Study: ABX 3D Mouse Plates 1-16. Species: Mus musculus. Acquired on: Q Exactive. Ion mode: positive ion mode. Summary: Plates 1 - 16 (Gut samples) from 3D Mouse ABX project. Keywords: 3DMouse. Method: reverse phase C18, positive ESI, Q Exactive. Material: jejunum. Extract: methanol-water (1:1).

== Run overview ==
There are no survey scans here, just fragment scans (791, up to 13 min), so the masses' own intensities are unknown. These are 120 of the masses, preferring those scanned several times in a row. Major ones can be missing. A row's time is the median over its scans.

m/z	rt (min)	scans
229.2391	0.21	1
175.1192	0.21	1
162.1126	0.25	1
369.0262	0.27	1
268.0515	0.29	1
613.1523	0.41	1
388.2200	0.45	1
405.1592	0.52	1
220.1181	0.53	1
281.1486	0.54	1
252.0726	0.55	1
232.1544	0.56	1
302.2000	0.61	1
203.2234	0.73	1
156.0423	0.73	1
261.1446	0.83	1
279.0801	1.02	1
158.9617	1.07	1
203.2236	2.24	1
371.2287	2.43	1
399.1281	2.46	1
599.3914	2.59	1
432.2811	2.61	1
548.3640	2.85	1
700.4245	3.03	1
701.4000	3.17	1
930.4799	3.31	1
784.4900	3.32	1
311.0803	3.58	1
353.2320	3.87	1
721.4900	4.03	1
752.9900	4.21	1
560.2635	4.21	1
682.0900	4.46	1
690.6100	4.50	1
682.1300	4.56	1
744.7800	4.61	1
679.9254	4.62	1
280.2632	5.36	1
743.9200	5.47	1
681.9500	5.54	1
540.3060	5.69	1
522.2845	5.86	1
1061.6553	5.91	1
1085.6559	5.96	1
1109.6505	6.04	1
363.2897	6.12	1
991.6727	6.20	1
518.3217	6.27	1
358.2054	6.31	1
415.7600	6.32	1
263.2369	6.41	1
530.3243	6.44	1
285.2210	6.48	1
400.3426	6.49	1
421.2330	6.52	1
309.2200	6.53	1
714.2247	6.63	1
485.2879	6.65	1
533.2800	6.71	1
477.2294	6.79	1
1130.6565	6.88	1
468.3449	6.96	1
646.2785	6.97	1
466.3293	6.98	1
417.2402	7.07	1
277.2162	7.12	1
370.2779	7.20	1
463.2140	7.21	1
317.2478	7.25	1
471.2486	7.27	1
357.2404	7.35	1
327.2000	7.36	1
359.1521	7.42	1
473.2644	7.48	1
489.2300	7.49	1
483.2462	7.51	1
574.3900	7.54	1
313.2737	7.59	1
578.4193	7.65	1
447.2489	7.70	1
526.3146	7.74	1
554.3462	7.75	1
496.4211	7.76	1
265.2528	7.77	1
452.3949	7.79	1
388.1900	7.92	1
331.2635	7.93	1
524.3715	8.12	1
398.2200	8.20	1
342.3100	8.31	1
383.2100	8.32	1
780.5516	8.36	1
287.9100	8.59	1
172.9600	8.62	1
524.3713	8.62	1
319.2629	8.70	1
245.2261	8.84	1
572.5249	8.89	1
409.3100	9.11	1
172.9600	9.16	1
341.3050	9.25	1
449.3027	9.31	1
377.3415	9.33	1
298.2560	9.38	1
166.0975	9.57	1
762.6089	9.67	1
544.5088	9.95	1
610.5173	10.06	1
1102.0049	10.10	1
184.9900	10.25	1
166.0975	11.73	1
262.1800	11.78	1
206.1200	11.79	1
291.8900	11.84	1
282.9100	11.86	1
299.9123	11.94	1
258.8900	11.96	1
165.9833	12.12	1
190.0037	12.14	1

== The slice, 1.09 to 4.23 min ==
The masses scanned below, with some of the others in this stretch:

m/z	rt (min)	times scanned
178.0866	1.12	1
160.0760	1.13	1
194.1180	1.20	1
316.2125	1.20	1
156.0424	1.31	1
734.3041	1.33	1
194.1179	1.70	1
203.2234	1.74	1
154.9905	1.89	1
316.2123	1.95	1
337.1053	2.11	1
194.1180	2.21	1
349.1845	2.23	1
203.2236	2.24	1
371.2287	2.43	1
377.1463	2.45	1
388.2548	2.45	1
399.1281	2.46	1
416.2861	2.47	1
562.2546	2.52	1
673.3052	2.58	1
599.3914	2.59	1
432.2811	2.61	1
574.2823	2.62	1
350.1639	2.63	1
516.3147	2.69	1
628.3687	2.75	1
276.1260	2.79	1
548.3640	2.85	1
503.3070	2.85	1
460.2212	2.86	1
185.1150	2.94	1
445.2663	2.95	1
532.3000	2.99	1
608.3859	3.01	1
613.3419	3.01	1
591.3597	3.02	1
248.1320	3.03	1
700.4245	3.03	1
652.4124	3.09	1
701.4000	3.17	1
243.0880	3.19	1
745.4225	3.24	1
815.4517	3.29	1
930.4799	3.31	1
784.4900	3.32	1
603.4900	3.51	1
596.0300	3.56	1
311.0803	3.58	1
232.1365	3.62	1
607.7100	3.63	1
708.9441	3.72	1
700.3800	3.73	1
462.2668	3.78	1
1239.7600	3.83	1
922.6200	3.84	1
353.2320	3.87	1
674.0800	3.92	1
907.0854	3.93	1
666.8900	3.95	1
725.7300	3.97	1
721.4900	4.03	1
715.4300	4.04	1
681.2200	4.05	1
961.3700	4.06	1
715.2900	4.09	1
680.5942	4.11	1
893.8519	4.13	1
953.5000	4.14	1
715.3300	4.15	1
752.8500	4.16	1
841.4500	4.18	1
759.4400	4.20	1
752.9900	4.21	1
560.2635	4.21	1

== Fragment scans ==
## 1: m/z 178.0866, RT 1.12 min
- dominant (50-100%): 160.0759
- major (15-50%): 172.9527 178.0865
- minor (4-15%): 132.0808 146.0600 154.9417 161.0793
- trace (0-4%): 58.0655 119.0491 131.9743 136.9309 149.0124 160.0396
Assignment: Likely 5-Hydroxytryptophol, OCCc1c[nH]c2ccc(O)cc12 (C10H11NO2, [M+H]+). Estimated probability 0.73.
Possible structures for C10H11NO2 [M+H]+ (probability):
- 5-Hydroxytryptophol, OCCc1c[nH]c2ccc(O)cc12 73%
- none of these 27%
Assigned peaks:
- m/z 132.0808 C9H10N+ loss of CH2O2
- m/z 146.0600 C9H8NO+ loss of CH4O
- m/z 160.0759 C10H10NO+ loss of H2O
- m/z 178.0865 precursor

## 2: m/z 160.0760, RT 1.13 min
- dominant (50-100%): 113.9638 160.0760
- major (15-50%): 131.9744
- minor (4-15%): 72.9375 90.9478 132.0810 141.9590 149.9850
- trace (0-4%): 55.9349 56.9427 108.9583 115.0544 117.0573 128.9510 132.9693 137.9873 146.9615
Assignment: Elutes with scan 1, and together they fit one molecule, C10H11NO2, as [M+H]+ there and [M+H-H2O]+ here. So this ion is probably C10H10NO+.

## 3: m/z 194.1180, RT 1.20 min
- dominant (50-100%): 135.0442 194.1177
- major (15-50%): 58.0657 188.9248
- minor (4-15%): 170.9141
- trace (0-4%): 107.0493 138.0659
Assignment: Tentatively (4-carboxyphenyl)methyl-trimethylazanium, C[N+](C)(C)Cc1ccc(C(=O)O)cc1 or a related isomer (C11H16NO2, [M]+). Estimated probability 0.52. Likely class: Benzene and substituted derivatives.
Possible structures for C11H16NO2 [M]+ (probability):
- (4-carboxyphenyl)methyl-trimethylazanium, C[N+](C)(C)Cc1ccc(C(=O)O)cc1 43%
- (3-carboxyphenyl)methyl-trimethylazanium, C[N+](C)(C)Cc1cccc(C(=O)O)c1 3%
- none of these 54%
Assigned peaks:
- m/z 58.0657 C3H8N+ loss of C8H8O2
- m/z 107.0493 C7H7O+ loss of C4H9NO
- m/z 135.0442 C8H7O2+ loss of C3H9N
- m/z 194.1177 precursor

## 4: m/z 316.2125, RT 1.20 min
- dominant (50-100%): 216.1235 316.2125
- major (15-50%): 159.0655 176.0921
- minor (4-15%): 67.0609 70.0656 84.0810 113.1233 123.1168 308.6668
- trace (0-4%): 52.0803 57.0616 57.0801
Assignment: Tentatively COC(=O)CCC(=O)OCCN1C(C)(C)CC(O)CC1(C)C (C16H29NO5, [M+H]+). Estimated probability 0.62.
Possible structures for C16H29NO5 [M+H]+ (probability):
- COC(=O)CCC(=O)OCCN1C(C)(C)CC(O)CC1(C)C 62%
- C=C(CC(=O)OC)OOCCN1C(C)(C)CC(O)CC1(C)C 6%
- COC(=O)CCC(=O)OCCN1C(C)(C)CCC(O)C1(C)C 3%
- none of these 29%
Assigned peaks:
- m/z 70.0656 C4H8N+
- m/z 84.0810 C5H10N+
- m/z 123.1168 C9H15+ loss of C7H15NO5
- m/z 159.0655 C7H11O4+ loss of C9H19NO
- m/z 176.0921 C7H14NO4+ loss of C9H16O
- m/z 216.1235 C10H18NO4+ loss of C6H12O
- m/z 316.2125 precursor

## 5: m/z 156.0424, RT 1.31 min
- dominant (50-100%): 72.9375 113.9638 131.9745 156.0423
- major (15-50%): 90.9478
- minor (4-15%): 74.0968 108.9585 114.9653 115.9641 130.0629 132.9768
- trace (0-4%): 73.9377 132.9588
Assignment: Reads as inorganic or metal-containing ion. This scan alone may not settle the call. Estimated probability 0.76.

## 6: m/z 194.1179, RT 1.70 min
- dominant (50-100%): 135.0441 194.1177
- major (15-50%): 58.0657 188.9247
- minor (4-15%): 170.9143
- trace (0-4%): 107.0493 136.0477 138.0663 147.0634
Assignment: Tentatively (4-carboxyphenyl)methyl-trimethylazanium, C[N+](C)(C)Cc1ccc(C(=O)O)cc1 or a related isomer (C11H16NO2, [M]+). Estimated probability 0.52. Likely class: Benzene and substituted derivatives.
Possible structures for C11H16NO2 [M]+ (probability):
- (4-carboxyphenyl)methyl-trimethylazanium, C[N+](C)(C)Cc1ccc(C(=O)O)cc1 43%
- (3-carboxyphenyl)methyl-trimethylazanium, C[N+](C)(C)Cc1cccc(C(=O)O)c1 3%
- none of these 54%
Assigned peaks:
- m/z 58.0657 C3H8N+ loss of C8H8O2
- m/z 107.0493 C7H7O+ loss of C4H9NO
- m/z 135.0441 C8H7O2+ loss of C3H9N
- m/z 194.1177 precursor

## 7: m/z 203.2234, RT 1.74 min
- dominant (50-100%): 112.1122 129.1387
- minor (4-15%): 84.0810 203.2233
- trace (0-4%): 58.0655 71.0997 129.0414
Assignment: Spermine, NCCCNCCCCNCCCN; C10H26N4, [M+H]+. No standard was run. Estimated probability 0.93. Likely class: Organonitrogen compounds.
Possible structures for C10H26N4 [M+H]+ (probability):
- Spermine, NCCCNCCCCNCCCN 93%
- none of these 7%
Assigned peaks:
- m/z 84.0810 C5H10N+
- m/z 129.1387 C7H17N2+ (*CCCCNCCCN)
- m/z 203.2233 precursor

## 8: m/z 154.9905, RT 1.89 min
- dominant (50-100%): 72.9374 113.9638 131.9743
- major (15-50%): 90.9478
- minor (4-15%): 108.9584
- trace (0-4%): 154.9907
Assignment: Reads as inorganic or metal-containing ion. Estimated probability 0.80.

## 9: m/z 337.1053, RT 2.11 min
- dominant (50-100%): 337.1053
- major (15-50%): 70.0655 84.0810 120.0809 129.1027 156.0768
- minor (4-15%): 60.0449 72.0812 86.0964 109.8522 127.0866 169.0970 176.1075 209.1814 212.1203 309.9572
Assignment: Low-mass fragments fit 156.0768 C6H10N3O2+, 129.1027 C6H13N2O+, 127.0866 C6H11N2O+, 120.0809 C8H10N+, 86.0964 C5H12N+, 84.0810 C5H10N+, 72.0812 C4H10N+, 70.0655 C4H8N+, 60.0449 C2H6NO+. Often a marker: 120.0809 (phenylalanine immonium), 86.0964 (leucine or isoleucine immonium), 84.0810 (lysine or pipecolate immonium); isomers are possible. No formula scored well. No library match.

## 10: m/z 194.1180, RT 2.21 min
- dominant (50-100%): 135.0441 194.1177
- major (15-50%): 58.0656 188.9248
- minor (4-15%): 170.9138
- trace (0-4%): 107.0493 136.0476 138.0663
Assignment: Tentatively (4-carboxyphenyl)methyl-trimethylazanium, C[N+](C)(C)Cc1ccc(C(=O)O)cc1 or a related isomer (C11H16NO2, [M]+). Estimated probability 0.52. Likely class: Benzene and substituted derivatives.
Possible structures for C11H16NO2 [M]+ (probability):
- (4-carboxyphenyl)methyl-trimethylazanium, C[N+](C)(C)Cc1ccc(C(=O)O)cc1 43%
- (3-carboxyphenyl)methyl-trimethylazanium, C[N+](C)(C)Cc1cccc(C(=O)O)c1 3%
- none of these 54%
Assigned peaks:
- m/z 58.0656 C3H8N+ loss of C8H8O2
- m/z 135.0441 C8H7O2+ loss of C3H9N
- m/z 194.1177 precursor

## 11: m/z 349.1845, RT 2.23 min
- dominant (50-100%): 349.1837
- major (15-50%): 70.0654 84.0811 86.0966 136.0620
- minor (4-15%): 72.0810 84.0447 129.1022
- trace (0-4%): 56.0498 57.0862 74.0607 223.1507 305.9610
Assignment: Low-mass fragments fit 136.0620 C5H6N5+, 129.1022 C6H13N2O+, 86.0966 C5H12N+, 84.0811 C5H10N+, 84.0447 C4H6NO+, 74.0607 C3H8NO+, 72.0810 C4H10N+, 70.0654 C4H8N+, 56.0498 C3H6N+. Often a marker: 136.0620 (protonated adenine), 86.0966 (leucine or isoleucine immonium), 84.0811 (lysine or pipecolate immonium); isomers are possible. No formula scored well. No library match.

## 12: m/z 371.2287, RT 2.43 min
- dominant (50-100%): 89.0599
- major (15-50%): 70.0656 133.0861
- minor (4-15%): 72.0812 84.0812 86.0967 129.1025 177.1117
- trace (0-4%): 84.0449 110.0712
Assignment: Tentative formulas, best first: C17H31N4O5+ 0.66. The first would be C17H30N4O5 as [M+H]+. Under C17H31N4O5+: assigned product ions: 129.1025 C6H13N2O+, 86.0967 C5H12N+, 84.0812 C5H10N+, 72.0812 C4H10N+, 70.0656 C4H8N+. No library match.

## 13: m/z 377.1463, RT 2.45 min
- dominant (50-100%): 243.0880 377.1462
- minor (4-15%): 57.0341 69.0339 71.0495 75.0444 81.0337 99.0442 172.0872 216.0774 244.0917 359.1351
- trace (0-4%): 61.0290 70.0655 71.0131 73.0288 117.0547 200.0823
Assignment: Putatively Riboflavin (C17H20N4O6, [M+H]+): Cc1cc2nc3c(O)nc(=O)nc-3n(CC(O)C(O)C(O)CO)c2cc1C Isomers are not excluded. Belongs to Organoheterocyclic compounds / Pteridines and derivatives.
Assigned peaks:
- m/z 57.0341 C3H5O+
- m/z 61.0290 C2H5O2+
- m/z 69.0339 C4H5O+
- m/z 71.0131 C3H3O2+
- m/z 71.0495 C4H7O+
- m/z 73.0288 C3H5O2+
- m/z 75.0444 C3H7O2+
- m/z 81.0337 C5H5O+
- m/z 99.0442 C5H7O2+
- m/z 117.0547 C5H9O3+
- m/z 172.0872 C10H10N3+
- m/z 200.0823 C11H10N3O+ loss of C6H11NO5
- m/z 216.0774 C11H10N3O2+ loss of C6H11NO4
- m/z 243.0880 C12H11N4O2+ (*n1c2nc(=O)nc(O)c-2nc2cc(C)c(C)cc21)
- m/z 359.1351 C17H19N4O5+ loss of H2O
- m/z 377.1462 precursor

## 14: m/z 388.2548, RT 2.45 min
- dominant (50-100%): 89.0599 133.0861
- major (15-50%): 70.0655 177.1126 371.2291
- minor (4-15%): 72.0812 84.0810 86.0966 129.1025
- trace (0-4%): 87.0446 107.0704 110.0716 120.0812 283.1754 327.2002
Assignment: Likely Octaethylene glycol, OCCOCCOCCOCCOCCOCCOCCOCCO (C16H34O9, [M+NH4]+). Estimated probability 0.90. Likely class: Organooxygen compounds.
Possible structures for C16H34O9 [M+NH4]+ (probability):
- Octaethylene glycol, OCCOCCOCCOCCOCCOCCOCCOCCO 90%
- none of these 10%
Assigned peaks:
- m/z 89.0599 C4H9O2+ (*CCOCCO)
- m/z 133.0861 C6H13O3+ (*CCOCCOCCO)
- m/z 177.1126 C8H17O4+ (*CCOCCOCCOCCO)
- m/z 371.2291 C16H35O9+ loss of NH3

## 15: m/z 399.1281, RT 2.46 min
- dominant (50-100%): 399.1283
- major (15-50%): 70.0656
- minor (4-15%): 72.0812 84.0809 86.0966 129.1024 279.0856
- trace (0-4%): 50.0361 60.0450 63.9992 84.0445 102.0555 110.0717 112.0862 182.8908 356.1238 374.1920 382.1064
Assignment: Elutes with scan 13, and together they fit one molecule, C17H20N4O6, as [M+H]+ there and [M+Na]+ here. Likely Riboflavin, Cc1cc2nc3c(=O)[nH]c(=O)nc-3n(CC(O)C(O)C(O)CO)c2cc1C (C17H20N4O6, [M+Na]+). Estimated probability 0.81. Likely class: Pteridines and derivatives.
Possible structures for C17H20N4O6 [M+Na]+ (probability):
- Riboflavin, Cc1cc2nc3c(=O)[nH]c(=O)nc-3n(CC(O)C(O)C(O)CO)c2cc1C 81%
- none of these 19%
Assigned peaks:
- m/z 60.0450 C2H6NO+
- m/z 70.0656 C4H8N+
- m/z 72.0812 C4H10N+
- m/z 84.0445 C4H6NO+
- m/z 84.0809 C5H10N+
- m/z 86.0966 C5H12N+
- m/z 102.0555 C4H8NO2+
- m/z 110.0717 C5H8N3+
- m/z 112.0862 C5H10N3+
- m/z 129.1024 C6H13N2O+
- m/z 399.1283 precursor

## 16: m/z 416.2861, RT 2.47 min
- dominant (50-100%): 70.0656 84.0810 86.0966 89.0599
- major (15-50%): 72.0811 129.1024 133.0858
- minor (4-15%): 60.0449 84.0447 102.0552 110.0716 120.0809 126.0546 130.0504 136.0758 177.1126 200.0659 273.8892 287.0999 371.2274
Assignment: Best ion formula, uncertain: C18H42NO9+. Estimated probability 0.81. Likely class: Organooxygen compounds. This scan alone may not settle the call.
Assigned peaks:
- m/z 89.0599 C4H9O2+
- m/z 133.0858 C6H13O3+
- m/z 177.1126 C8H17O4+
- m/z 371.2274 C16H35O9+ loss of C2H7N

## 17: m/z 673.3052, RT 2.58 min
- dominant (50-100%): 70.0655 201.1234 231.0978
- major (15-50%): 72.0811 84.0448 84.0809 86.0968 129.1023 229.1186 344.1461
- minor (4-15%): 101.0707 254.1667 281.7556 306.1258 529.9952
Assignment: Low-mass fragments fit 129.1023 C6H13N2O+, 101.0707 C4H9N2O+, 86.0968 C5H12N+, 84.0809 C5H10N+, 84.0448 C4H6NO+, 72.0811 C4H10N+, 70.0655 C4H8N+. Often a marker: 86.0968 (leucine or isoleucine immonium), 84.0809 (lysine or pipecolate immonium), 84.0448 (glutamate or glutamine fragment); isomers are possible. No formula scored well. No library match.

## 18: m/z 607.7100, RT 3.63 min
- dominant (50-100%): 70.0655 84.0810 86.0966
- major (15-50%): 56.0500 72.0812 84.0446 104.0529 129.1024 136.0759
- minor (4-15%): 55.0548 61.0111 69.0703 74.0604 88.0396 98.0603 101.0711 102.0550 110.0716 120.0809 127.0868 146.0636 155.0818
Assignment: Low-mass fragments fit 155.0818 C7H11N2O2+, 136.0759 C8H10NO+, 129.1024 C6H13N2O+, 127.0868 C6H11N2O+, 120.0809 C8H10N+, 110.0716 C5H8N3+, 102.0550 C4H8NO2+, 101.0711 C4H9N2O+, 98.0603 C5H8NO+, 86.0966 C5H12N+, 84.0810 C5H10N+, 84.0446 C4H6NO+, 74.0604 C3H8NO+, 72.0812 C4H10N+, 70.0655 C4H8N+, 69.0703 C5H9+, 56.0500 C3H6N+. Often a marker: 136.0759 (tyrosine immonium), 86.0966 (leucine or isoleucine immonium), 84.0810 (lysine or pipecolate immonium); isomers are possible. No formula scored well. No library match.

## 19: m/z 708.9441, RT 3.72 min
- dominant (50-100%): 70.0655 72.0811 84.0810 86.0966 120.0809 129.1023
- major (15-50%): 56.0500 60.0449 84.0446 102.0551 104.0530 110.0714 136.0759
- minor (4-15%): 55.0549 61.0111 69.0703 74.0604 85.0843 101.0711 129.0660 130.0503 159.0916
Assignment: Low-mass fragments fit 159.0916 C10H11N2+, 136.0759 C8H10NO+, 130.0503 C5H8NO3+, 129.1023 C6H13N2O+, 129.0660 C5H9N2O2+, 120.0809 C8H10N+, 110.0714 C5H8N3+, 102.0551 C4H8NO2+, 101.0711 C4H9N2O+, 86.0966 C5H12N+, 84.0810 C5H10N+, 84.0446 C4H6NO+, 74.0604 C3H8NO+, 72.0811 C4H10N+, 70.0655 C4H8N+, 69.0703 C5H9+, 60.0449 C2H6NO+, 56.0500 C3H6N+, 55.0549 C4H7+. Often a marker: 136.0759 (tyrosine immonium), 120.0809 (phenylalanine immonium), 110.0714 (histidine immonium); isomers are possible. No formula scored well. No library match.

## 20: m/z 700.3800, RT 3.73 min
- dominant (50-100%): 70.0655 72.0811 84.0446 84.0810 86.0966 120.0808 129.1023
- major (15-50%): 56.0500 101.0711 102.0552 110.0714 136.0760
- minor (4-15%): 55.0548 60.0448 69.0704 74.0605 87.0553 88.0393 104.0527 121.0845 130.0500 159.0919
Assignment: Low-mass fragments fit 136.0760 C8H10NO+, 129.1023 C6H13N2O+, 120.0808 C8H10N+, 110.0714 C5H8N3+, 102.0552 C4H8NO2+, 101.0711 C4H9N2O+, 88.0393 C3H6NO2+, 87.0553 C3H7N2O+, 86.0966 C5H12N+, 84.0810 C5H10N+, 84.0446 C4H6NO+, 74.0605 C3H8NO+, 72.0811 C4H10N+, 70.0655 C4H8N+, 69.0704 C5H9+, 60.0448 C2H6NO+, 56.0500 C3H6N+, 55.0548 C4H7+. Often a marker: 136.0760 (tyrosine immonium), 120.0808 (phenylalanine immonium), 110.0714 (histidine immonium); isomers are possible. Tentative formulas, best first: C37H54N3O10+ 0.15. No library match.

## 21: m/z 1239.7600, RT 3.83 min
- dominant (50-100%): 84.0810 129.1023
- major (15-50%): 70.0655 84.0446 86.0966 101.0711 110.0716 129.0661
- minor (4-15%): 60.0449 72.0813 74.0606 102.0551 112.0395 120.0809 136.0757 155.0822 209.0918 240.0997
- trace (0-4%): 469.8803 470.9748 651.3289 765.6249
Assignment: Low-mass fragments fit 155.0822 C7H11N2O2+, 136.0757 C8H10NO+, 129.1023 C6H13N2O+, 129.0661 C5H9N2O2+, 120.0809 C8H10N+, 110.0716 C5H8N3+, 102.0551 C4H8NO2+, 101.0711 C4H9N2O+, 86.0966 C5H12N+, 84.0810 C5H10N+, 84.0446 C4H6NO+, 72.0813 C4H10N+, 70.0655 C4H8N+. Often a marker: 110.0716 (histidine immonium), 86.0966 (leucine or isoleucine immonium), 84.0810 (lysine or pipecolate immonium); isomers are possible. No formula scored well. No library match.

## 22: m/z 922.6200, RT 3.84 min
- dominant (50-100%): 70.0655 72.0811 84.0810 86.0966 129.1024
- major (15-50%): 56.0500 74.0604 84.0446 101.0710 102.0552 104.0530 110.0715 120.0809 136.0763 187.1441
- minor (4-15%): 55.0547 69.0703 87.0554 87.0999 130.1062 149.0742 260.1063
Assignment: Low-mass fragments fit 136.0763 C8H10NO+, 129.1024 C6H13N2O+, 120.0809 C8H10N+, 110.0715 C5H8N3+, 102.0552 C4H8NO2+, 101.0710 C4H9N2O+, 87.0554 C3H7N2O+, 86.0966 C5H12N+, 84.0810 C5H10N+, 84.0446 C4H6NO+, 74.0604 C3H8NO+, 72.0811 C4H10N+, 70.0655 C4H8N+, 69.0703 C5H9+, 56.0500 C3H6N+, 55.0547 C4H7+. Often a marker: 136.0763 (tyrosine immonium), 120.0809 (phenylalanine immonium), 110.0715 (histidine immonium); isomers are possible. No formula scored well. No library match.

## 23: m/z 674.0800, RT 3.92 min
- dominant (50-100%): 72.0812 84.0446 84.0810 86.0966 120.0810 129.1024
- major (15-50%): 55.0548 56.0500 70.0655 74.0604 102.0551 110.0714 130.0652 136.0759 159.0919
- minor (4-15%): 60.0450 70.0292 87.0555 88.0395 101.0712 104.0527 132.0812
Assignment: Low-mass fragments fit 159.0919 C10H11N2+, 136.0759 C8H10NO+, 132.0812 C9H10N+, 130.0652 C9H8N+, 129.1024 C6H13N2O+, 120.0810 C8H10N+, 110.0714 C5H8N3+, 102.0551 C4H8NO2+, 101.0712 C4H9N2O+, 88.0395 C3H6NO2+, 87.0555 C3H7N2O+, 86.0966 C5H12N+, 84.0810 C5H10N+, 84.0446 C4H6NO+, 74.0604 C3H8NO+, 72.0812 C4H10N+, 70.0655 C4H8N+, 70.0292 C3H4NO+, 60.0450 C2H6NO+, 56.0500 C3H6N+, 55.0548 C4H7+. Often a marker: 159.0919 (tryptophan immonium), 136.0759 (tyrosine immonium), 130.0652 (indole methylene); isomers are possible. No formula scored well. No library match.

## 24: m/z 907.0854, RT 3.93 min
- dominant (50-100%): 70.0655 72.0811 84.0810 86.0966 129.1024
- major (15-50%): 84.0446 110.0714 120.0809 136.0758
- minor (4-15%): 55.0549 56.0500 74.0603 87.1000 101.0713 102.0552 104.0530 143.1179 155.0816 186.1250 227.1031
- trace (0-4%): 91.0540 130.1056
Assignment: Low-mass fragments fit 155.0816 C7H11N2O2+, 143.1179 C7H15N2O+, 136.0758 C8H10NO+, 129.1024 C6H13N2O+, 120.0809 C8H10N+, 110.0714 C5H8N3+, 102.0552 C4H8NO2+, 101.0713 C4H9N2O+, 86.0966 C5H12N+, 84.0810 C5H10N+, 84.0446 C4H6NO+, 74.0603 C3H8NO+, 72.0811 C4H10N+, 70.0655 C4H8N+, 56.0500 C3H6N+, 55.0549 C4H7+. Often a marker: 136.0758 (tyrosine immonium), 120.0809 (phenylalanine immonium), 110.0714 (histidine immonium); isomers are possible. No formula scored well. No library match.

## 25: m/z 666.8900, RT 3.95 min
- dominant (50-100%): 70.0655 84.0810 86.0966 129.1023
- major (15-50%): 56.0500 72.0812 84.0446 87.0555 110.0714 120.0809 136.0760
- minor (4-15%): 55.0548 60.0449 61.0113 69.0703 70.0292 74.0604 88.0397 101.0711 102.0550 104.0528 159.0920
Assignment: Low-mass fragments fit 159.0920 C10H11N2+, 136.0760 C8H10NO+, 129.1023 C6H13N2O+, 120.0809 C8H10N+, 110.0714 C5H8N3+, 102.0550 C4H8NO2+, 101.0711 C4H9N2O+, 88.0397 C3H6NO2+, 87.0555 C3H7N2O+, 86.0966 C5H12N+, 84.0810 C5H10N+, 84.0446 C4H6NO+, 74.0604 C3H8NO+, 72.0812 C4H10N+, 70.0655 C4H8N+, 69.0703 C5H9+, 60.0449 C2H6NO+, 56.0500 C3H6N+, 55.0548 C4H7+. Often a marker: 136.0760 (tyrosine immonium), 120.0809 (phenylalanine immonium), 110.0714 (histidine immonium); isomers are possible. No formula scored well. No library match.

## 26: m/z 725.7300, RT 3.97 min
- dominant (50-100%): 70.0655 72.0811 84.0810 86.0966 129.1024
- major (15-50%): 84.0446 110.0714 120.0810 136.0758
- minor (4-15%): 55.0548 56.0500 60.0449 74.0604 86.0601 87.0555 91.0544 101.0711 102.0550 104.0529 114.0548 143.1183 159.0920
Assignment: Low-mass fragments fit 159.0920 C10H11N2+, 143.1183 C7H15N2O+, 136.0758 C8H10NO+, 129.1024 C6H13N2O+, 120.0810 C8H10N+, 114.0548 C5H8NO2+, 110.0714 C5H8N3+, 102.0550 C4H8NO2+, 101.0711 C4H9N2O+, 91.0544 C7H7+, 87.0555 C3H7N2O+, 86.0966 C5H12N+, 86.0601 C4H8NO+, 84.0810 C5H10N+, 84.0446 C4H6NO+, 74.0604 C3H8NO+, 72.0811 C4H10N+, 70.0655 C4H8N+, 60.0449 C2H6NO+, 56.0500 C3H6N+, 55.0548 C4H7+. Often a marker: 136.0758 (tyrosine immonium), 120.0810 (phenylalanine immonium), 110.0714 (histidine immonium); isomers are possible. Tentative formulas, best first: C49H93N2O+ 0.22. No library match.

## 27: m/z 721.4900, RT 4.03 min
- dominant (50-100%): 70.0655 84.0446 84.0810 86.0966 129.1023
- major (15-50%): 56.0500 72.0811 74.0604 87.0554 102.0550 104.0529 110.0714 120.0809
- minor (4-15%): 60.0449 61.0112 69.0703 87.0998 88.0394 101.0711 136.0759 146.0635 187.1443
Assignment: Low-mass fragments fit 136.0759 C8H10NO+, 129.1023 C6H13N2O+, 120.0809 C8H10N+, 110.0714 C5H8N3+, 102.0550 C4H8NO2+, 101.0711 C4H9N2O+, 88.0394 C3H6NO2+, 87.0554 C3H7N2O+, 86.0966 C5H12N+, 84.0810 C5H10N+, 84.0446 C4H6NO+, 74.0604 C3H8NO+, 72.0811 C4H10N+, 70.0655 C4H8N+, 69.0703 C5H9+, 60.0449 C2H6NO+, 56.0500 C3H6N+. Often a marker: 120.0809 (phenylalanine immonium), 110.0714 (histidine immonium), 86.0966 (leucine or isoleucine immonium); isomers are possible. No formula scored well. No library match.

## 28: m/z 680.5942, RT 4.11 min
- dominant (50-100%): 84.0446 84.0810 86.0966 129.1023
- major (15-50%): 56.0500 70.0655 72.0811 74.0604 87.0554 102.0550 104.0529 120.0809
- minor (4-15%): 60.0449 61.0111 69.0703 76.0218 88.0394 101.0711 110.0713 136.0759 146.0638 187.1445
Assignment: Low-mass fragments fit 136.0759 C8H10NO+, 129.1023 C6H13N2O+, 120.0809 C8H10N+, 110.0713 C5H8N3+, 102.0550 C4H8NO2+, 101.0711 C4H9N2O+, 88.0394 C3H6NO2+, 87.0554 C3H7N2O+, 86.0966 C5H12N+, 84.0810 C5H10N+, 84.0446 C4H6NO+, 74.0604 C3H8NO+, 72.0811 C4H10N+, 70.0655 C4H8N+, 69.0703 C5H9+, 60.0449 C2H6NO+, 56.0500 C3H6N+. Often a marker: 120.0809 (phenylalanine immonium), 86.0966 (leucine or isoleucine immonium), 84.0810 (lysine or pipecolate immonium); isomers are possible. Tentative formulas, best first: C40H78N3O5+ 0.33. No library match.

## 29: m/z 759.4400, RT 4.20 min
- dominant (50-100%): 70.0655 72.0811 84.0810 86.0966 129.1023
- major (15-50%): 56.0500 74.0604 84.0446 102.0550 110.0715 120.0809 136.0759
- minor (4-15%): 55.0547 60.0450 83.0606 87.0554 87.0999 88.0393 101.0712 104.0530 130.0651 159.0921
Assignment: Low-mass fragments fit 159.0921 C10H11N2+, 136.0759 C8H10NO+, 130.0651 C9H8N+, 129.1023 C6H13N2O+, 120.0809 C8H10N+, 110.0715 C5H8N3+, 102.0550 C4H8NO2+, 101.0712 C4H9N2O+, 88.0393 C3H6NO2+, 87.0554 C3H7N2O+, 86.0966 C5H12N+, 84.0810 C5H10N+, 84.0446 C4H6NO+, 83.0606 C4H7N2+, 74.0604 C3H8NO+, 72.0811 C4H10N+, 70.0655 C4H8N+, 60.0450 C2H6NO+, 56.0500 C3H6N+, 55.0547 C4H7+. Often a marker: 136.0759 (tyrosine immonium), 120.0809 (phenylalanine immonium), 110.0715 (histidine immonium); isomers are possible. No formula scored well. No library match.

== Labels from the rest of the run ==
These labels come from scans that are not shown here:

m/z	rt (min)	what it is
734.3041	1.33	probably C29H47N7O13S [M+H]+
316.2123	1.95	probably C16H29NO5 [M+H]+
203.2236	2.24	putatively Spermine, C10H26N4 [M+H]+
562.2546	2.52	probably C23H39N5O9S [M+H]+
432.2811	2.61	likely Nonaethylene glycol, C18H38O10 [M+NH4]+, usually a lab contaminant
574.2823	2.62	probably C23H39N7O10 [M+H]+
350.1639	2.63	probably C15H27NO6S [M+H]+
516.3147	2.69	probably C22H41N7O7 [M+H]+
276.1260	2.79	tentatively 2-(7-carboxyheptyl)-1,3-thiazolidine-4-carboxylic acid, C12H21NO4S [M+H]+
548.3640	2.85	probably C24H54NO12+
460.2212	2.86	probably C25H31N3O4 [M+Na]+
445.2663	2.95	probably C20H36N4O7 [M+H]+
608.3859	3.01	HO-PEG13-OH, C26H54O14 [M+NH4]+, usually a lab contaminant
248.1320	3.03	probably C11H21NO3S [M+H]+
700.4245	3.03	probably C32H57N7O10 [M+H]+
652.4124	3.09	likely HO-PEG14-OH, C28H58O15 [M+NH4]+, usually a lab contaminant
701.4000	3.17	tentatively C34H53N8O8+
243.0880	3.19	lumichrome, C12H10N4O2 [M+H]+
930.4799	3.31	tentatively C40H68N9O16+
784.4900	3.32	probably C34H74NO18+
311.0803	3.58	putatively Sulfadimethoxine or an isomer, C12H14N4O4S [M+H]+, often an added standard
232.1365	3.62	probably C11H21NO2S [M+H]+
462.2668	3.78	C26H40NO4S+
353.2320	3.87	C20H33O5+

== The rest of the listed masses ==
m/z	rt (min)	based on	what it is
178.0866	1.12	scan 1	likely 5-Hydroxytryptophol, C10H11NO2 [M+H]+
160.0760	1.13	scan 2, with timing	probably [M+H-H2O]+ of the molecule that gives 178.0866 (likely 5-Hydroxytryptophol)
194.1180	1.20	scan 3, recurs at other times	tentatively (4-carboxyphenyl)methyl-trimethylazanium or an isomer, C11H16NO2 [M]+, usually a lab contaminant (perhaps background, or a peak's tail)
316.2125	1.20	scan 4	tentatively COC(=O)CCC(=O)OCCN1C(C)(C)CC(O)CC1(C)C, C16H29NO5 [M+H]+, usually a lab contaminant
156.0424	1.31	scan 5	probably an inorganic or metal-containing ion
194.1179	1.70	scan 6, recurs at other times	tentatively (4-carboxyphenyl)methyl-trimethylazanium or an isomer, C11H16NO2 [M]+, usually a lab contaminant (perhaps background, or a peak's tail)
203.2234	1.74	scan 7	Spermine, C10H26N4 [M+H]+
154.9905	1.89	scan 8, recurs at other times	probably an inorganic or metal-containing ion (perhaps background, or a peak's tail)
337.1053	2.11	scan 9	unlabelled
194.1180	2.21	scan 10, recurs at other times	tentatively (4-carboxyphenyl)methyl-trimethylazanium or an isomer, C11H16NO2 [M]+, usually a lab contaminant (perhaps background, or a peak's tail)
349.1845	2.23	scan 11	unlabelled
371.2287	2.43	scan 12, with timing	probably [M+H]+ of the molecule that gives 388.2548 (likely Octaethylene glycol), usually a lab contaminant
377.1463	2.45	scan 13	putatively Riboflavin, C17H20N4O6 [M+H]+
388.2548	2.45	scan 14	likely Octaethylene glycol, C16H34O9 [M+NH4]+, usually a lab contaminant
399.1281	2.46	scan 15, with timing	probably [M+Na]+ of the molecule that gives 377.1463 (putatively Riboflavin)
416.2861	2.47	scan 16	tentatively C18H42NO9+
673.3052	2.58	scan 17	unlabelled
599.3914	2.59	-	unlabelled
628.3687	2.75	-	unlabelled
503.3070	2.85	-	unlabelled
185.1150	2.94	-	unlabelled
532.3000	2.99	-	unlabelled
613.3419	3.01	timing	probably [M+Na]+ of the molecule that gives 608.3859 (HO-PEG13-OH), usually a lab contaminant
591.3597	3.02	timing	probably [M+H]+ of the molecule that gives 608.3859 (HO-PEG13-OH), usually a lab contaminant
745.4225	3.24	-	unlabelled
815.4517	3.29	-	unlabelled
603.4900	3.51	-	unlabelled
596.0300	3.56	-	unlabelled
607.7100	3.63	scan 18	unlabelled
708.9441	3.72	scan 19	unlabelled
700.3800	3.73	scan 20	unlabelled
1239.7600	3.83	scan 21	unlabelled
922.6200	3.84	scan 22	unlabelled
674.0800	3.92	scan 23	unlabelled
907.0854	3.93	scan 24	unlabelled
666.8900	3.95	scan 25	unlabelled
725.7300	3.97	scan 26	unlabelled
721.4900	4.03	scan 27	unlabelled
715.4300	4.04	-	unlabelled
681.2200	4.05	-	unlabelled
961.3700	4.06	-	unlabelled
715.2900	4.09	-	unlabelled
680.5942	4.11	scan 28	unlabelled
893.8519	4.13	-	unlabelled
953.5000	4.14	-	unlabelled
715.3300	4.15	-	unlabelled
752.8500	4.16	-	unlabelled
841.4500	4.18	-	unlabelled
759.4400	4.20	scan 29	unlabelled
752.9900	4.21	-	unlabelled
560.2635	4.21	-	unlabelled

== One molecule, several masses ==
- At 1.12 min, 2 masses probably come from one molecule, likely 5-Hydroxytryptophol (C10H11NO2): 178.0866 [M+H]+ and 160.0760 [M+H-H2O]+.
- At 2.45 min, 2 masses probably come from one molecule, putatively Riboflavin (C17H20N4O6): 377.1463 [M+H]+ and 399.1281 [M+Na]+.
- At 2.45 min, 2 masses probably come from one molecule, likely Octaethylene glycol (C16H34O9), usually a lab contaminant: 388.2548 [M+NH4]+ and 371.2287 [M+H]+.
- At 3.01 min, 3 masses probably come from one molecule, HO-PEG13-OH (C26H54O14), usually a lab contaminant: 608.3859 [M+NH4]+, 591.3597 [M+H]+ and 613.3419 [M+Na]+.